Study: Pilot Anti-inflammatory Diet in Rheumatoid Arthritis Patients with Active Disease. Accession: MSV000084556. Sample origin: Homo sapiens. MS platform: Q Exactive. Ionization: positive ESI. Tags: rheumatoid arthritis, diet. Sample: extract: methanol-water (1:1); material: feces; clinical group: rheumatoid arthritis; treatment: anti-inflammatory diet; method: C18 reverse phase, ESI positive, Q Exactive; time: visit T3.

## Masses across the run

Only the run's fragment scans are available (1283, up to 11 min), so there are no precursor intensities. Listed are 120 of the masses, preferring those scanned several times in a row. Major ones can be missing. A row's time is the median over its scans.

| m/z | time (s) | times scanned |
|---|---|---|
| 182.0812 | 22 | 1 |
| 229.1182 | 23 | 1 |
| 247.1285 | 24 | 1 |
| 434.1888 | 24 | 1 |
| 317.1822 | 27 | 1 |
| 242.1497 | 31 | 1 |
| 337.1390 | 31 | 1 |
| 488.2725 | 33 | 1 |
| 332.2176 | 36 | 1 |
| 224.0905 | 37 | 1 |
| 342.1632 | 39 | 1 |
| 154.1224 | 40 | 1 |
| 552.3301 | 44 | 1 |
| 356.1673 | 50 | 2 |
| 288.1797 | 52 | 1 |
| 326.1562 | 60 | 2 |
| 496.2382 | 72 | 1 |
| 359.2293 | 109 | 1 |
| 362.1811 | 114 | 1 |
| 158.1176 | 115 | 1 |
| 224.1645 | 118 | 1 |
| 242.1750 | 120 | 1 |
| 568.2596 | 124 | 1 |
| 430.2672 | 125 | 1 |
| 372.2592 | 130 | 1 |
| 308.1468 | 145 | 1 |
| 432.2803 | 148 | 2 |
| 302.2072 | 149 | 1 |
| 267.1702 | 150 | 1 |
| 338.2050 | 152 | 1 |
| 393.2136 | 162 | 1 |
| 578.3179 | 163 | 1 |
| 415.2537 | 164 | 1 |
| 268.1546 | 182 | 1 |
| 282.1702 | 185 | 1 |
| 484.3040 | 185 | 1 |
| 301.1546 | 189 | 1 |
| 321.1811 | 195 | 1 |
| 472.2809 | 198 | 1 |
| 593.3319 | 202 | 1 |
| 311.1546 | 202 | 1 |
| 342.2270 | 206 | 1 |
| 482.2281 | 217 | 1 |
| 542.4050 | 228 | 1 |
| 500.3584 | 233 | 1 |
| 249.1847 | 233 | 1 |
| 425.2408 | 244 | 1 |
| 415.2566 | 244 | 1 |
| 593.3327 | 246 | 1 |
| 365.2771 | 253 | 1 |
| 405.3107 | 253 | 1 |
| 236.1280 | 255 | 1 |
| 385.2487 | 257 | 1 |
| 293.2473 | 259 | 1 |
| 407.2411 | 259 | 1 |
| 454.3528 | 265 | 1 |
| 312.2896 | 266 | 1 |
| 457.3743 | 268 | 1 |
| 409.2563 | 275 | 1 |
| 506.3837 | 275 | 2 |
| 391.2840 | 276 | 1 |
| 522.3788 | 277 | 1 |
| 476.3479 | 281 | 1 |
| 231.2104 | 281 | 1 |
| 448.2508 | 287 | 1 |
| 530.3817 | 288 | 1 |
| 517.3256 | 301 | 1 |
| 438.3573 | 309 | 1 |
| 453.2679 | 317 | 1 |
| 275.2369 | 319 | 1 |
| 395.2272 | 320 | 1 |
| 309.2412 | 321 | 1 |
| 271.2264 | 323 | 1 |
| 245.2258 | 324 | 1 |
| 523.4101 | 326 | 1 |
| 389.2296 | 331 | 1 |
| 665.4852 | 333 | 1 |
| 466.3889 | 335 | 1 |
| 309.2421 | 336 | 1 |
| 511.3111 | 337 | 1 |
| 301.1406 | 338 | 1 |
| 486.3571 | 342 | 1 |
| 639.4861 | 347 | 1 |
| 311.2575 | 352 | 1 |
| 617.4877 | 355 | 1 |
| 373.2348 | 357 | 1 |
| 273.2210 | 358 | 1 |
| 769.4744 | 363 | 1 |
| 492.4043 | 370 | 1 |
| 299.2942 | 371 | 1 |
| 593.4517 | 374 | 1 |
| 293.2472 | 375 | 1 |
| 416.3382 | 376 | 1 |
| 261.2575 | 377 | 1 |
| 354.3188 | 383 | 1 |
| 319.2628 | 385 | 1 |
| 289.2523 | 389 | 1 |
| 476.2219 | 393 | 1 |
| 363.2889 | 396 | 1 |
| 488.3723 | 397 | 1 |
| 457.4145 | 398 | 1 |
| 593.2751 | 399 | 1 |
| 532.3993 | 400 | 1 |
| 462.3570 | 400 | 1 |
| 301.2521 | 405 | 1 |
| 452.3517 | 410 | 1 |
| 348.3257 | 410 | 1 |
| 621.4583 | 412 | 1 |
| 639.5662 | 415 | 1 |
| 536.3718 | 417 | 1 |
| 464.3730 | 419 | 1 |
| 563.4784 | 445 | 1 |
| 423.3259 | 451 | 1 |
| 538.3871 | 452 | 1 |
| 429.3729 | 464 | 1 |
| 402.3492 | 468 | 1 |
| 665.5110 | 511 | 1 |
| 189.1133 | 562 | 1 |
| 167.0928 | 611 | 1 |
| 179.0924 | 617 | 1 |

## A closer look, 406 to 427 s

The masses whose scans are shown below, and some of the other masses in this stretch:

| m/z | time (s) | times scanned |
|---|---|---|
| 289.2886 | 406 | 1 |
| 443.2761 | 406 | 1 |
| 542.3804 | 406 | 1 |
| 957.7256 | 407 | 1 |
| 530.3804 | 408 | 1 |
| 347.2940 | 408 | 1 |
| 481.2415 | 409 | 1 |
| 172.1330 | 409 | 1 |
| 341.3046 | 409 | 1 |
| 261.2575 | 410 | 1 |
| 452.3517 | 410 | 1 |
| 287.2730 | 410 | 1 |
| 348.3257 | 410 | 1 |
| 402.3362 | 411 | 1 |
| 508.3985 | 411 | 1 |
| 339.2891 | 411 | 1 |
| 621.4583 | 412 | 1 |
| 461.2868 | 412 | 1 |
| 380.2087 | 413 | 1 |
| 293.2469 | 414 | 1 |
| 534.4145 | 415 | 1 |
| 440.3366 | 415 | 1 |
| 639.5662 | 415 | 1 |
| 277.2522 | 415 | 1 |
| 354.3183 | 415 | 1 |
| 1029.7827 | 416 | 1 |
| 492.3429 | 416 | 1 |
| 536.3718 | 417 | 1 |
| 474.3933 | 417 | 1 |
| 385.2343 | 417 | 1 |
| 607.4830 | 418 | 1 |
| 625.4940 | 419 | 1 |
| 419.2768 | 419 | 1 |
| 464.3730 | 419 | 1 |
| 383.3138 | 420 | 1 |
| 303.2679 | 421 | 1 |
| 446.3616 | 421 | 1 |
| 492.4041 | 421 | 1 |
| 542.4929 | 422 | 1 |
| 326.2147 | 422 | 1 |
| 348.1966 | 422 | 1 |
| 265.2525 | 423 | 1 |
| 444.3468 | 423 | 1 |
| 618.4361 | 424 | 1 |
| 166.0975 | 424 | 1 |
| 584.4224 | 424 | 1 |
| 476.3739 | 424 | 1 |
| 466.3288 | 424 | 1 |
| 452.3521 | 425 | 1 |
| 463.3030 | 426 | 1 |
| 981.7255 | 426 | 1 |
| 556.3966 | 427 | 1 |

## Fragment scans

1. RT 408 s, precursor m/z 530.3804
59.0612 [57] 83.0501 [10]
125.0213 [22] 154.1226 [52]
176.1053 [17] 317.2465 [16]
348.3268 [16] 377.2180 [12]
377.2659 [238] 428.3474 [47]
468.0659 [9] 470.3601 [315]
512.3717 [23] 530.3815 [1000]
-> Tentative composition C30H53NNaO5+. Another ion of the same compound would help confirm this.
Assigned peaks: 125.0213: C4H6NaO3+ | 154.1226: C9H16NO+ | 176.1053: C9H15NNaO+ | 317.2465: C19H34NaO2+ | 348.3268: C23H42NO+ | 377.2659: C21H38NaO4+ | 470.3601: C28H49NNaO3+ loss of C2H4O2 | 512.3717: C30H51NNaO4+ loss of H2O | 530.3815: C30H53NNaO5+ (precursor)

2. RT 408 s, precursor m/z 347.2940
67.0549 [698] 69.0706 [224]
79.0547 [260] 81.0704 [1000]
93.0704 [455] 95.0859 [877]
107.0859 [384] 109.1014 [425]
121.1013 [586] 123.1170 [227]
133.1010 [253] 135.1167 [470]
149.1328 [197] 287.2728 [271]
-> Ion formula C23H39O2+; adduct and structure open.
Assigned peaks: 67.0549: C5H7+ | 69.0706: C5H9+ | 79.0547: C6H7+ | 81.0704: C6H9+ | 93.0704: C7H9+ | 95.0859: C7H11+ | 107.0859: C8H11+ | 109.1014: C8H13+ | 121.1013: C9H13+ | 123.1170: C9H15+ | 133.1010: C10H13+ | 135.1167: C10H15+ | 149.1328: C11H17+ | 287.2728: C21H35+ loss of C2H4O2

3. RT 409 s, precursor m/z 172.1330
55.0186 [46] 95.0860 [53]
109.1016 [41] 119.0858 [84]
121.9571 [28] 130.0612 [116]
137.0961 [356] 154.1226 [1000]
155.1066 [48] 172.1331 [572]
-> [M+H]+ of gabapentin (C9H17NO2); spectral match. NCC1(CC(=O)O)CCCCC1. Class: Carboxylic acids and derivatives.
Assigned peaks: 55.0186: C3H3O+ | 95.0860: C7H11+ loss of C2H7NO2 | 109.1016: C8H13+ loss of CH5NO2 | 119.0858: C9H11+ loss of 2 H2O + NH3 | 137.0961: C9H13O+ loss of H2O + NH3 | 154.1226: C9H16NO+ loss of H2O | 155.1066: C9H15O2+ loss of NH3 | 172.1331: C9H18NO2+ (precursor)

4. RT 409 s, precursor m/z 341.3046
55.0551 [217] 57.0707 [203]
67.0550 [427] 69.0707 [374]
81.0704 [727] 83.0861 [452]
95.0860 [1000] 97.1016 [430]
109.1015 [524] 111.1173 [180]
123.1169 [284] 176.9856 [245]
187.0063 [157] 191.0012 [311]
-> Ion formula C21H41O3+; adduct and structure open.
Ranked candidates for C21H40O3 [M+H]+: (2-heptadec-8-enyl-1,3-dioxolan-4-yl)methanol, CCCCCCCCC=CCCCCCCCC1OCC(CO)O1 0.14 | something else 0.86
Assigned peaks: 55.0551: C4H7+ | 57.0707: C4H9+ | 67.0550: C5H7+ | 69.0707: C5H9+ | 81.0704: C6H9+ | 83.0861: C6H11+ | 95.0860: C7H11+ | 97.1016: C7H13+ | 109.1015: C8H13+ | 111.1173: C8H15+ | 123.1169: C9H15+

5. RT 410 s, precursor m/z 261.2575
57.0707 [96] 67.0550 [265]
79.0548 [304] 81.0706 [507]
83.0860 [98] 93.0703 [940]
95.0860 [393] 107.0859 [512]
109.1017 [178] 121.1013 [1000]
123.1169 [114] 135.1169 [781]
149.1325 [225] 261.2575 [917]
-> Ion formula C19H33+; adduct and structure open.
Assigned peaks: 57.0707: C4H9+ | 67.0550: C5H7+ | 79.0548: C6H7+ | 81.0706: C6H9+ | 83.0860: C6H11+ | 93.0703: C7H9+ | 95.0860: C7H11+ | 107.0859: C8H11+ | 109.1017: C8H13+ | 121.1013: C9H13+ | 123.1169: C9H15+ | 135.1169: C10H15+ | 149.1325: C11H17+ | 261.2575: C19H33+ (precursor)

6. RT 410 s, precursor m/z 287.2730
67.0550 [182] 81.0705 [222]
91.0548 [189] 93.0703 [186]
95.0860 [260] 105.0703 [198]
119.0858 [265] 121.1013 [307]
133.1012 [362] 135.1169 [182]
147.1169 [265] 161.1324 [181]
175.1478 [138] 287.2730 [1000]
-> Ion formula C21H35+; adduct and structure open.
Assigned peaks: 67.0550: C5H7+ | 81.0705: C6H9+ | 91.0548: C7H7+ | 93.0703: C7H9+ | 95.0860: C7H11+ | 105.0703: C8H9+ | 119.0858: C9H11+ | 121.1013: C9H13+ | 133.1012: C10H13+ | 135.1169: C10H15+ | 147.1169: C11H15+ | 161.1324: C12H17+ | 175.1478: C13H19+ | 287.2730: C21H35+ (precursor)

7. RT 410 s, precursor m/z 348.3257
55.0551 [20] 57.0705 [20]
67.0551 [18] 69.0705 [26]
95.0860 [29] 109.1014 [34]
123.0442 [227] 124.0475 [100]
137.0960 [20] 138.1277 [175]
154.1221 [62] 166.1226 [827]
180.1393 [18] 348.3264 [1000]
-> Tentative composition C23H42NO+.
Assigned peaks: 109.1014: C8H13+ | 138.1277: C9H16N+ | 154.1221: C9H16NO+ | 166.1226: C10H16NO+ | 348.3264: C23H42NO+ (precursor)

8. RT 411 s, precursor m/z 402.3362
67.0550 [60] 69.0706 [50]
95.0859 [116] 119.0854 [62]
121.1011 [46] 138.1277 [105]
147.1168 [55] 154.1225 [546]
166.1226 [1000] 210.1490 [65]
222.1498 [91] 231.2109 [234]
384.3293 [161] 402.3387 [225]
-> Ion formula C26H44NO2+; adduct and structure open.
Assigned peaks: 67.0550: C5H7+ | 69.0706: C5H9+ | 95.0859: C7H11+ | 119.0854: C9H11+ | 121.1011: C9H13+ | 138.1277: C9H16N+ | 147.1168: C11H15+ | 154.1225: C9H16NO+ | 166.1226: C10H16NO+ | 210.1490: C12H20NO2+ | 222.1498: C13H20NO2+ | 231.2109: C17H27+ | 402.3387: C26H44NO2+ (precursor)

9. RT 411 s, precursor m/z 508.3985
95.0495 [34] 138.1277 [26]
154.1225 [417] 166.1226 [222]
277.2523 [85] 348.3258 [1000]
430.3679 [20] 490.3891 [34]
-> Tentative composition C30H54NO5+.
Assigned peaks: 154.1225: C9H16NO+ | 166.1226: C10H16NO+ | 277.2523: C19H33O+ | 348.3258: C23H42NO+

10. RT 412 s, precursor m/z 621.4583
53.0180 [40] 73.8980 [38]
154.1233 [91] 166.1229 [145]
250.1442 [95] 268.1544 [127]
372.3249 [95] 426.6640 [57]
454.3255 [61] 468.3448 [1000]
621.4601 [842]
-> Fragments with one fitting formula: 166.1229 C10H16NO+, 154.1233 C9H16NO+. Candidate ion formulas, none certain: C34H61N4O6+ 0.21. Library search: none.

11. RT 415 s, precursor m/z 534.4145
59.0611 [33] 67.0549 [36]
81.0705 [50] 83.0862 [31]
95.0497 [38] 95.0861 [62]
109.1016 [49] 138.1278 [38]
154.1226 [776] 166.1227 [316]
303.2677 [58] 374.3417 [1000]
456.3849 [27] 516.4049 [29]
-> Ion formula C32H56NO5+; adduct and structure open.
Assigned peaks: 81.0705: C6H9+ | 95.0861: C7H11+ | 109.1016: C8H13+ | 154.1226: C9H16NO+ | 166.1227: C10H16NO+ | 303.2677: C21H35O+ | 374.3417: C25H44NO+

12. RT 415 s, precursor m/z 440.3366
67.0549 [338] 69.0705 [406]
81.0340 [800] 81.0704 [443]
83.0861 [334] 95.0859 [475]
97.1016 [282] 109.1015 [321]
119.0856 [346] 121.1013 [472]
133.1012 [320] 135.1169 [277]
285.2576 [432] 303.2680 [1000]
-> Ion formula C25H46NO5+; adduct and structure open. Class: Fatty Acyls.
Assigned peaks: 67.0549: C5H7+ | 69.0705: C5H9+ | 81.0340: C5H5O+ | 81.0704: C6H9+ | 83.0861: C6H11+ | 95.0859: C7H11+ | 97.1016: C7H13+ | 109.1015: C8H13+ | 119.0856: C9H11+ | 121.1013: C9H13+ | 133.1012: C10H13+ | 135.1169: C10H15+ | 303.2680: C21H35O+

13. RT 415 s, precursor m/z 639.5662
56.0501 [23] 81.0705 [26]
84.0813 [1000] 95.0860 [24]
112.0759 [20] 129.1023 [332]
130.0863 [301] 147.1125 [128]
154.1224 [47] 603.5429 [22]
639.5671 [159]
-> Ion formula C38H75N2O5+; adduct and structure open.
Assigned peaks: 84.0813: C5H10N+ | 129.1023: C6H13N2O+ | 130.0863: C6H12NO2+ | 147.1125: C6H15N2O2+ | 154.1224: C9H16NO+ | 639.5671: C38H75N2O5+ (precursor)

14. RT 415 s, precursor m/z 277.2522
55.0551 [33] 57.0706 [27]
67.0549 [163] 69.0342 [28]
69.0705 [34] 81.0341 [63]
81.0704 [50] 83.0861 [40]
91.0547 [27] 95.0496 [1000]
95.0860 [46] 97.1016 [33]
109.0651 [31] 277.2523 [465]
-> Ion formula C19H33O+; adduct and structure open.
Ranked candidates: 1-(furan-2-yl)pentadecan-1-ol, CCCCCCCCCCCCCCC(O)c1ccco1 as [M+H-H2O]+ 0.08 | 2-[(E)-pentadec-1-enyl]furan, CCCCCCCCCCCCCC=Cc1ccco1 as [M+H]+ 0.06 | something else 0.86
Assigned peaks: 67.0549: C5H7+ | 81.0341: C5H5O+ | 81.0704: C6H9+ | 95.0496: C6H7O+ | 95.0860: C7H11+ | 277.2523: C19H33O+ (precursor)

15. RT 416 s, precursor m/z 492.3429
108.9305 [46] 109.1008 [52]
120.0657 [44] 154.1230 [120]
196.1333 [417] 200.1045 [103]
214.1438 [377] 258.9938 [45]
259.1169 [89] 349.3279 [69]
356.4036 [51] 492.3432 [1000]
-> Fragments with one fitting formula: 154.1230 C9H16NO+, 120.0657 C4H10NO3+, 109.1008 C8H13+. Candidate ion formulas, none certain: C27H46N3O5+ 0.31. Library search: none.

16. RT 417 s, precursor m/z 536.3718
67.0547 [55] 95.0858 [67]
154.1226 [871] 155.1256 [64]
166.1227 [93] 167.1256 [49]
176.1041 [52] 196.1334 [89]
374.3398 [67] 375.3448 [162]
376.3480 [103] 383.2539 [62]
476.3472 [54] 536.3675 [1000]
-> Fragments with one fitting formula: 166.1227 C10H16NO+, 154.1226 C9H16NO+, 95.0858 C7H11+, 67.0547 C5H7+. Formula: undetermined. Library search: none.

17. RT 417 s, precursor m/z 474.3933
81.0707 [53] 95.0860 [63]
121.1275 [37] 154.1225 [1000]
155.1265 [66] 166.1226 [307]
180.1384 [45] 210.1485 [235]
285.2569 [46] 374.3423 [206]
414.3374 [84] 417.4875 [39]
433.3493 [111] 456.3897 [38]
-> Ion formula C30H52NO3+; adduct and structure open.
Assigned peaks: 81.0707: C6H9+ | 95.0860: C7H11+ | 154.1225: C9H16NO+ | 166.1226: C10H16NO+ | 180.1384: C11H18NO+ | 210.1485: C12H20NO2+ | 374.3423: C25H44NO+ | 414.3374: C27H44NO2+ loss of C3H8O

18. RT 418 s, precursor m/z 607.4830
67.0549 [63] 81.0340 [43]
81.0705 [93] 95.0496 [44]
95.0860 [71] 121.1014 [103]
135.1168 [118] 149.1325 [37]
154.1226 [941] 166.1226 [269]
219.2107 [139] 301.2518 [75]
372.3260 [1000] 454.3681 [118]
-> Candidate ion formulas, none certain: C39H63N2O3+ 0.74. Under C39H63N2O3+: peaks explained: 454.3681 C30H48NO2+, 372.3260 C25H42NO+, 219.2107 C16H27+, 166.1226 C10H16NO+, 154.1226 C9H16NO+, 135.1168 C10H15+, 121.1014 C9H13+, 95.0860 C7H11+, 95.0496 C6H7O+, 81.0705 C6H9+, 81.0340 C5H5O+, 67.0549 C5H7+. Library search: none.

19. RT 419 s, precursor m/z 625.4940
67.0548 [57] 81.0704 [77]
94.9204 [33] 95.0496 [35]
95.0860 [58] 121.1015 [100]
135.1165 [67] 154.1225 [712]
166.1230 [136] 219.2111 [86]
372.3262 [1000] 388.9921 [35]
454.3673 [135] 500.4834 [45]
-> Fragments with one fitting formula: 166.1230 C10H16NO+, 154.1225 C9H16NO+, 135.1165 C10H15+, 121.1015 C9H13+, 95.0860 C7H11+, 81.0704 C6H9+, 67.0548 C5H7+. Candidate ion formulas, none certain: C39H65N2O4+ 0.37. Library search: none.

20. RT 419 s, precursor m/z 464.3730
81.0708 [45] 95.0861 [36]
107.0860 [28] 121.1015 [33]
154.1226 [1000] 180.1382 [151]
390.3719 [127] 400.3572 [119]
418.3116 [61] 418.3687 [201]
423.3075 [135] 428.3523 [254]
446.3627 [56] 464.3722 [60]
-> Ion formula C28H50NO4+; adduct and structure open.
Assigned peaks: 81.0708: C6H9+ | 154.1226: C9H16NO+ | 180.1382: C11H18NO+ | 400.3572: C27H46NO+ loss of CH2O2 + H2O | 418.3687: C27H48NO2+ loss of CH2O2 | 428.3523: C28H46NO2+ loss of 2 H2O | 446.3627: C28H48NO3+ loss of H2O | 464.3722: C28H50NO4+ (precursor)

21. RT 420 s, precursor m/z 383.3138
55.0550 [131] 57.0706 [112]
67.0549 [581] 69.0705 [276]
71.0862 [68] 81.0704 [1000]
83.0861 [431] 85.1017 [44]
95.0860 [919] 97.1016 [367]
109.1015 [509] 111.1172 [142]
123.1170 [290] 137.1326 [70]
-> Ion formula C23H43O4+; adduct and structure open.
Assigned peaks: 55.0550: C4H7+ | 57.0706: C4H9+ | 67.0549: C5H7+ | 69.0705: C5H9+ | 71.0862: C5H11+ | 81.0704: C6H9+ | 83.0861: C6H11+ | 85.1017: C6H13+ | 95.0860: C7H11+ | 97.1016: C7H13+ | 109.1015: C8H13+ | 111.1172: C8H15+ | 123.1170: C9H15+ | 137.1326: C10H17+

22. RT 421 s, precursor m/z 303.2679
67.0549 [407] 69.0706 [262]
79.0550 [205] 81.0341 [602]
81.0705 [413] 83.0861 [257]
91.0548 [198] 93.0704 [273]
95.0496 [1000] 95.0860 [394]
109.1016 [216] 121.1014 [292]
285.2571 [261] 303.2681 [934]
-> Ion formula C21H35O+; adduct and structure open.
Assigned peaks: 67.0549: C5H7+ | 69.0706: C5H9+ | 79.0550: C6H7+ | 81.0341: C5H5O+ | 81.0705: C6H9+ | 83.0861: C6H11+ | 91.0548: C7H7+ | 93.0704: C7H9+ | 95.0496: C6H7O+ | 95.0860: C7H11+ | 109.1016: C8H13+ | 121.1014: C9H13+ | 285.2571: C21H33+ loss of H2O | 303.2681: C21H35O+ (precursor)

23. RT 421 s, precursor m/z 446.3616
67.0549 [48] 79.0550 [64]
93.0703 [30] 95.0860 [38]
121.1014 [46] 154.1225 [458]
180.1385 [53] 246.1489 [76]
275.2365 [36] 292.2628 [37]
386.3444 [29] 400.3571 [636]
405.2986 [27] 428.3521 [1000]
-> Ion formula C28H48NO3+; adduct and structure open.
Assigned peaks: 67.0549: C5H7+ | 79.0550: C6H7+ | 121.1014: C9H13+ | 154.1225: C9H16NO+ | 180.1385: C11H18NO+ | 246.1489: C15H20NO2+ | 400.3571: C27H46NO+ loss of CH2O2 | 428.3521: C28H46NO2+ loss of H2O

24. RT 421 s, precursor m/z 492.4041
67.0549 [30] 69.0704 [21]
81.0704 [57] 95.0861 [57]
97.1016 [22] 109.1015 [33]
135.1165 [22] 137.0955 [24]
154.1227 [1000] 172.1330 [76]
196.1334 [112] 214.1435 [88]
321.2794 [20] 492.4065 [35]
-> Tentative composition C30H54NO4+.
Assigned peaks: 81.0704: C6H9+ | 95.0861: C7H11+ | 154.1227: C9H16NO+ | 172.1330: C9H18NO2+ | 196.1334: C11H18NO2+ | 214.1435: C11H20NO3+ | 492.4065: C30H54NO4+ (precursor)

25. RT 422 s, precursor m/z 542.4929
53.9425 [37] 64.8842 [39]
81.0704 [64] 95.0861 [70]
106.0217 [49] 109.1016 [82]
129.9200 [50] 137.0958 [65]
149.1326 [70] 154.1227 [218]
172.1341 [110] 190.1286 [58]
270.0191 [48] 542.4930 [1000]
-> Tentative composition C36H64NO2+.
Assigned peaks: 81.0704: C6H9+ | 95.0861: C7H11+ | 109.1016: C8H13+ | 137.0958: C9H13O+ | 149.1326: C11H17+ | 154.1227: C9H16NO+ | 172.1341: C9H18NO2+ | 542.4930: C36H64NO2+ (precursor)

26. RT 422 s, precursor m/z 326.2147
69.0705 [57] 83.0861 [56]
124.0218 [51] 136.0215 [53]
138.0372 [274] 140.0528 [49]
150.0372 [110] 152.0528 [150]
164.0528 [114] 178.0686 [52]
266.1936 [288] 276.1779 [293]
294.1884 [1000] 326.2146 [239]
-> Likely formula C18H31NO2S ([M+H]+, ion C18H32NO2S+). Class: Azoles.
Ranked candidates for C18H31NO2S [M+H]+: CCCCCCCCCCCCCc1scnc1C(=O)OC (in silico) 0.14 | something else 0.86
Assigned peaks: 69.0705: C5H9+ | 83.0861: C6H11+ | 124.0218: C6H6NS+ | 136.0215: C7H6NS+ | 138.0372: C7H8NS+ | 140.0528: C7H10NS+ | 150.0372: C8H8NS+ | 152.0528: C8H10NS+ | 164.0528: C9H10NS+ | 178.0686: C10H12NS+ | 266.1936: C16H28NS+ loss of C2H4O2 | 276.1779: C17H26NS+ | 294.1884: C17H28NOS+ loss of CH4O | 326.2146: C18H32NO2S+ (precursor)

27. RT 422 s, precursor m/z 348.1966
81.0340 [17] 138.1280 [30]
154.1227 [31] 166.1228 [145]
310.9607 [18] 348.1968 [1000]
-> Appears at about the same time as scan 26, and the two masses fit one molecule, C18H31NO2S, as [M+H]+ there and [M+Na]+ here. So this ion is probably C18H31NNaO2S+.
Assigned peaks: 81.0340: C5H5O+ | 138.1280: C9H16N+ | 154.1227: C9H16NO+ | 166.1228: C10H16NO+ | 348.1968: C18H31NNaO2S+ (precursor)

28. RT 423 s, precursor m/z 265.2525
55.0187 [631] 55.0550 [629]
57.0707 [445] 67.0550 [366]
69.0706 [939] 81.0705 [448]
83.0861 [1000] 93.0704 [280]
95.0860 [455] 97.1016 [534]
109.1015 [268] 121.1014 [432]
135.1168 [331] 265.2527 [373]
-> Likely formula C18H34O2 ([M+H-H2O]+, ion C18H33O+). Class: Fatty Acyls.
Assigned peaks: 55.0187: C3H3O+ | 55.0550: C4H7+ | 57.0707: C4H9+ | 67.0550: C5H7+ | 69.0706: C5H9+ | 81.0705: C6H9+ | 83.0861: C6H11+ | 93.0704: C7H9+ | 95.0860: C7H11+ | 97.1016: C7H13+ | 109.1015: C8H13+ | 121.1014: C9H13+ | 135.1168: C10H15+ | 265.2527: C18H33O+ (precursor)

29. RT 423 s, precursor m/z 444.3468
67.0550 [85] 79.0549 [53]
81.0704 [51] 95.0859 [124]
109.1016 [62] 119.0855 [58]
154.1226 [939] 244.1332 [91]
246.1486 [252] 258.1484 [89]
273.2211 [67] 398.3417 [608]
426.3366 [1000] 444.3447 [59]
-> Ion formula C28H46NO3+; adduct and structure open.
Assigned peaks: 67.0550: C5H7+ | 79.0549: C6H7+ | 81.0704: C6H9+ | 95.0859: C7H11+ | 109.1016: C8H13+ | 119.0855: C9H11+ | 154.1226: C9H16NO+ | 244.1332: C15H18NO2+ | 246.1486: C15H20NO2+ | 258.1484: C16H20NO2+ | 273.2211: C19H29O+ | 398.3417: C27H44NO+ loss of CH2O2 | 426.3366: C28H44NO2+ loss of H2O | 444.3447: C28H46NO3+ (precursor)

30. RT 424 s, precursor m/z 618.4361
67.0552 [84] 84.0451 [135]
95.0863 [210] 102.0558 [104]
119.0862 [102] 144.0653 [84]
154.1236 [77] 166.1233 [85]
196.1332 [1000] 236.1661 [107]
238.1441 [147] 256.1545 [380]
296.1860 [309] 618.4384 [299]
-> Candidate ion formulas, none certain: C36H60NO7+ 0.60. Under C36H60NO7+: peaks explained: 296.1860 C16H26NO4+, 256.1545 C13H22NO4+, 238.1441 C13H20NO3+, 196.1332 C11H18NO2+, 166.1233 C10H16NO+, 154.1236 C9H16NO+, 144.0653 C6H10NO3+, 119.0862 C9H11+, 102.0558 C4H8NO2+, 95.0863 C7H11+, 84.0451 C4H6NO+, 67.0552 C5H7+. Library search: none.

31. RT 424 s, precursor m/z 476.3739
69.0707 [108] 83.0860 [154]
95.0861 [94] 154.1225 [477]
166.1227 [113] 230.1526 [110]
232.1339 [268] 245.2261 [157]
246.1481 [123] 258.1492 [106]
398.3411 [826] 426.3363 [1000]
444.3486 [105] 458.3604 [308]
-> Tentative composition C29H50NO4+.
Assigned peaks: 69.0707: C5H9+ | 83.0860: C6H11+ | 95.0861: C7H11+ | 154.1225: C9H16NO+ | 166.1227: C10H16NO+ | 232.1339: C14H18NO2+ | 245.2261: C18H29+ | 258.1492: C16H20NO2+ | 398.3411: C27H44NO+ loss of C2H6O3 | 426.3363: C28H44NO2+ | 444.3486: C28H46NO3+ loss of CH4O

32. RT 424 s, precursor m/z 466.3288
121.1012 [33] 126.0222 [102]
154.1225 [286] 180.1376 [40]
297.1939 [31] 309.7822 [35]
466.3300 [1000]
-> Ion formula C28H45NNaO3+; adduct and structure open. Another ion of the same compound would help confirm this.
Assigned peaks: 121.1012: C9H13+ | 154.1225: C9H16NO+ | 180.1376: C11H18NO+ | 466.3300: C28H45NNaO3+ (precursor)

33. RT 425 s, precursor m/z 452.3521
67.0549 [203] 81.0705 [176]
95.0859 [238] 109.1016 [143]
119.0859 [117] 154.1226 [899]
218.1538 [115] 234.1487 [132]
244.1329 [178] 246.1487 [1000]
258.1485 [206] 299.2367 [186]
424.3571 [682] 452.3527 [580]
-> Precursor ion composition C30H46NO2+; no structure assigned.
Assigned peaks: 67.0549: C5H7+ | 81.0705: C6H9+ | 95.0859: C7H11+ | 109.1016: C8H13+ | 119.0859: C9H11+ | 154.1226: C9H16NO+ | 218.1538: C14H20NO+ | 234.1487: C14H20NO2+ | 244.1329: C15H18NO2+ | 246.1487: C15H20NO2+ | 258.1485: C16H20NO2+ | 299.2367: C21H31O+ | 424.3571: C29H46NO+ loss of CO | 452.3527: C30H46NO2+ (precursor)

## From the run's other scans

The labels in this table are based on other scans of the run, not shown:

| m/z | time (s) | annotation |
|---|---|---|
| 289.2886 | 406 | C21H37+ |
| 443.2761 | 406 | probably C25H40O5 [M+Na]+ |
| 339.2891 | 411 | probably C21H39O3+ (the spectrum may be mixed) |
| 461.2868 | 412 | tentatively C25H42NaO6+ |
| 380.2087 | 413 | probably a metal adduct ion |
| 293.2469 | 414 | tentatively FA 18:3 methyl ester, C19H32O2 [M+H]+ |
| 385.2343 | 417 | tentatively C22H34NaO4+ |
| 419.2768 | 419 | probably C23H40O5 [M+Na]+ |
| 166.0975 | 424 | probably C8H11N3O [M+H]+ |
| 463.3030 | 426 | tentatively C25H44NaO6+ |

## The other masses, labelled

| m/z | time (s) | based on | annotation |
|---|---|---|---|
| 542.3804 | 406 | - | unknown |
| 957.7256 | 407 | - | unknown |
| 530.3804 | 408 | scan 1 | tentatively C30H53NNaO5+ |
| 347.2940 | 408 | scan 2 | C23H39O2+ |
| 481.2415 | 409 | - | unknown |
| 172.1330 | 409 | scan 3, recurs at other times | putatively gabapentin, C9H17NO2 [M+H]+ (perhaps background, or a peak's tail) |
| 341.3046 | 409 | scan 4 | C21H41O3+ |
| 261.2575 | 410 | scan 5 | C19H33+ |
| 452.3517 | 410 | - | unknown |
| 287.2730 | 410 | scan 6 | C21H35+ |
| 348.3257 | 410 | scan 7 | tentatively C23H42NO+ |
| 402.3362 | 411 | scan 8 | C26H44NO2+ |
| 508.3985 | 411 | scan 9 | tentatively C30H54NO5+ |
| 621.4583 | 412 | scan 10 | unknown |
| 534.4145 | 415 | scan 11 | C32H56NO5+ |
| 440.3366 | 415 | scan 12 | C25H46NO5+ |
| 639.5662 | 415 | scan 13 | C38H75N2O5+ |
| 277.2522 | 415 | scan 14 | C19H33O+ |
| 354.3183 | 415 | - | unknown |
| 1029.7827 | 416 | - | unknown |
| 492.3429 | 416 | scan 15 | unknown |
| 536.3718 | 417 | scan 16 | unknown |
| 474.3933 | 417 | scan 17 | C30H52NO3+ |
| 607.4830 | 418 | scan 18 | unknown |
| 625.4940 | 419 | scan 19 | unknown |
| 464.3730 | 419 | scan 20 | C28H50NO4+ |
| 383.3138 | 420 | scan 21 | C23H43O4+ |
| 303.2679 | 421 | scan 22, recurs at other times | C21H35O+ (perhaps background, or a peak's tail) |
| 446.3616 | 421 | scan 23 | C28H48NO3+ |
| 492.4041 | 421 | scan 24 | tentatively C30H54NO4+ |
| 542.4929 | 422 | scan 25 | tentatively C36H64NO2+ |
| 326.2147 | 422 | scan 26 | probably C18H31NO2S [M+H]+ |
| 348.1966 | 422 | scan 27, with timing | probably [M+Na]+ of the molecule that gives 326.2147 (C18H31NO2S) |
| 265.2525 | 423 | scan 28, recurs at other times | probably C18H34O2 [M+H-H2O]+ (perhaps background, or a peak's tail) |
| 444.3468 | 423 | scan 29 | C28H46NO3+ |
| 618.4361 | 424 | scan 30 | unknown |
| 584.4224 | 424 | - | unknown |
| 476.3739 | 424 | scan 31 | tentatively C29H50NO4+ |
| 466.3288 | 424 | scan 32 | probably C28H45NNaO3+ |
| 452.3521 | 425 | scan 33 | C30H46NO2+ |
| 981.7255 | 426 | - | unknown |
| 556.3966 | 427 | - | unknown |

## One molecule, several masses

- At 422 s, 2 masses probably come from one molecule, C18H31NO2S: 326.2147 [M+H]+ and 348.1966 [M+Na]+.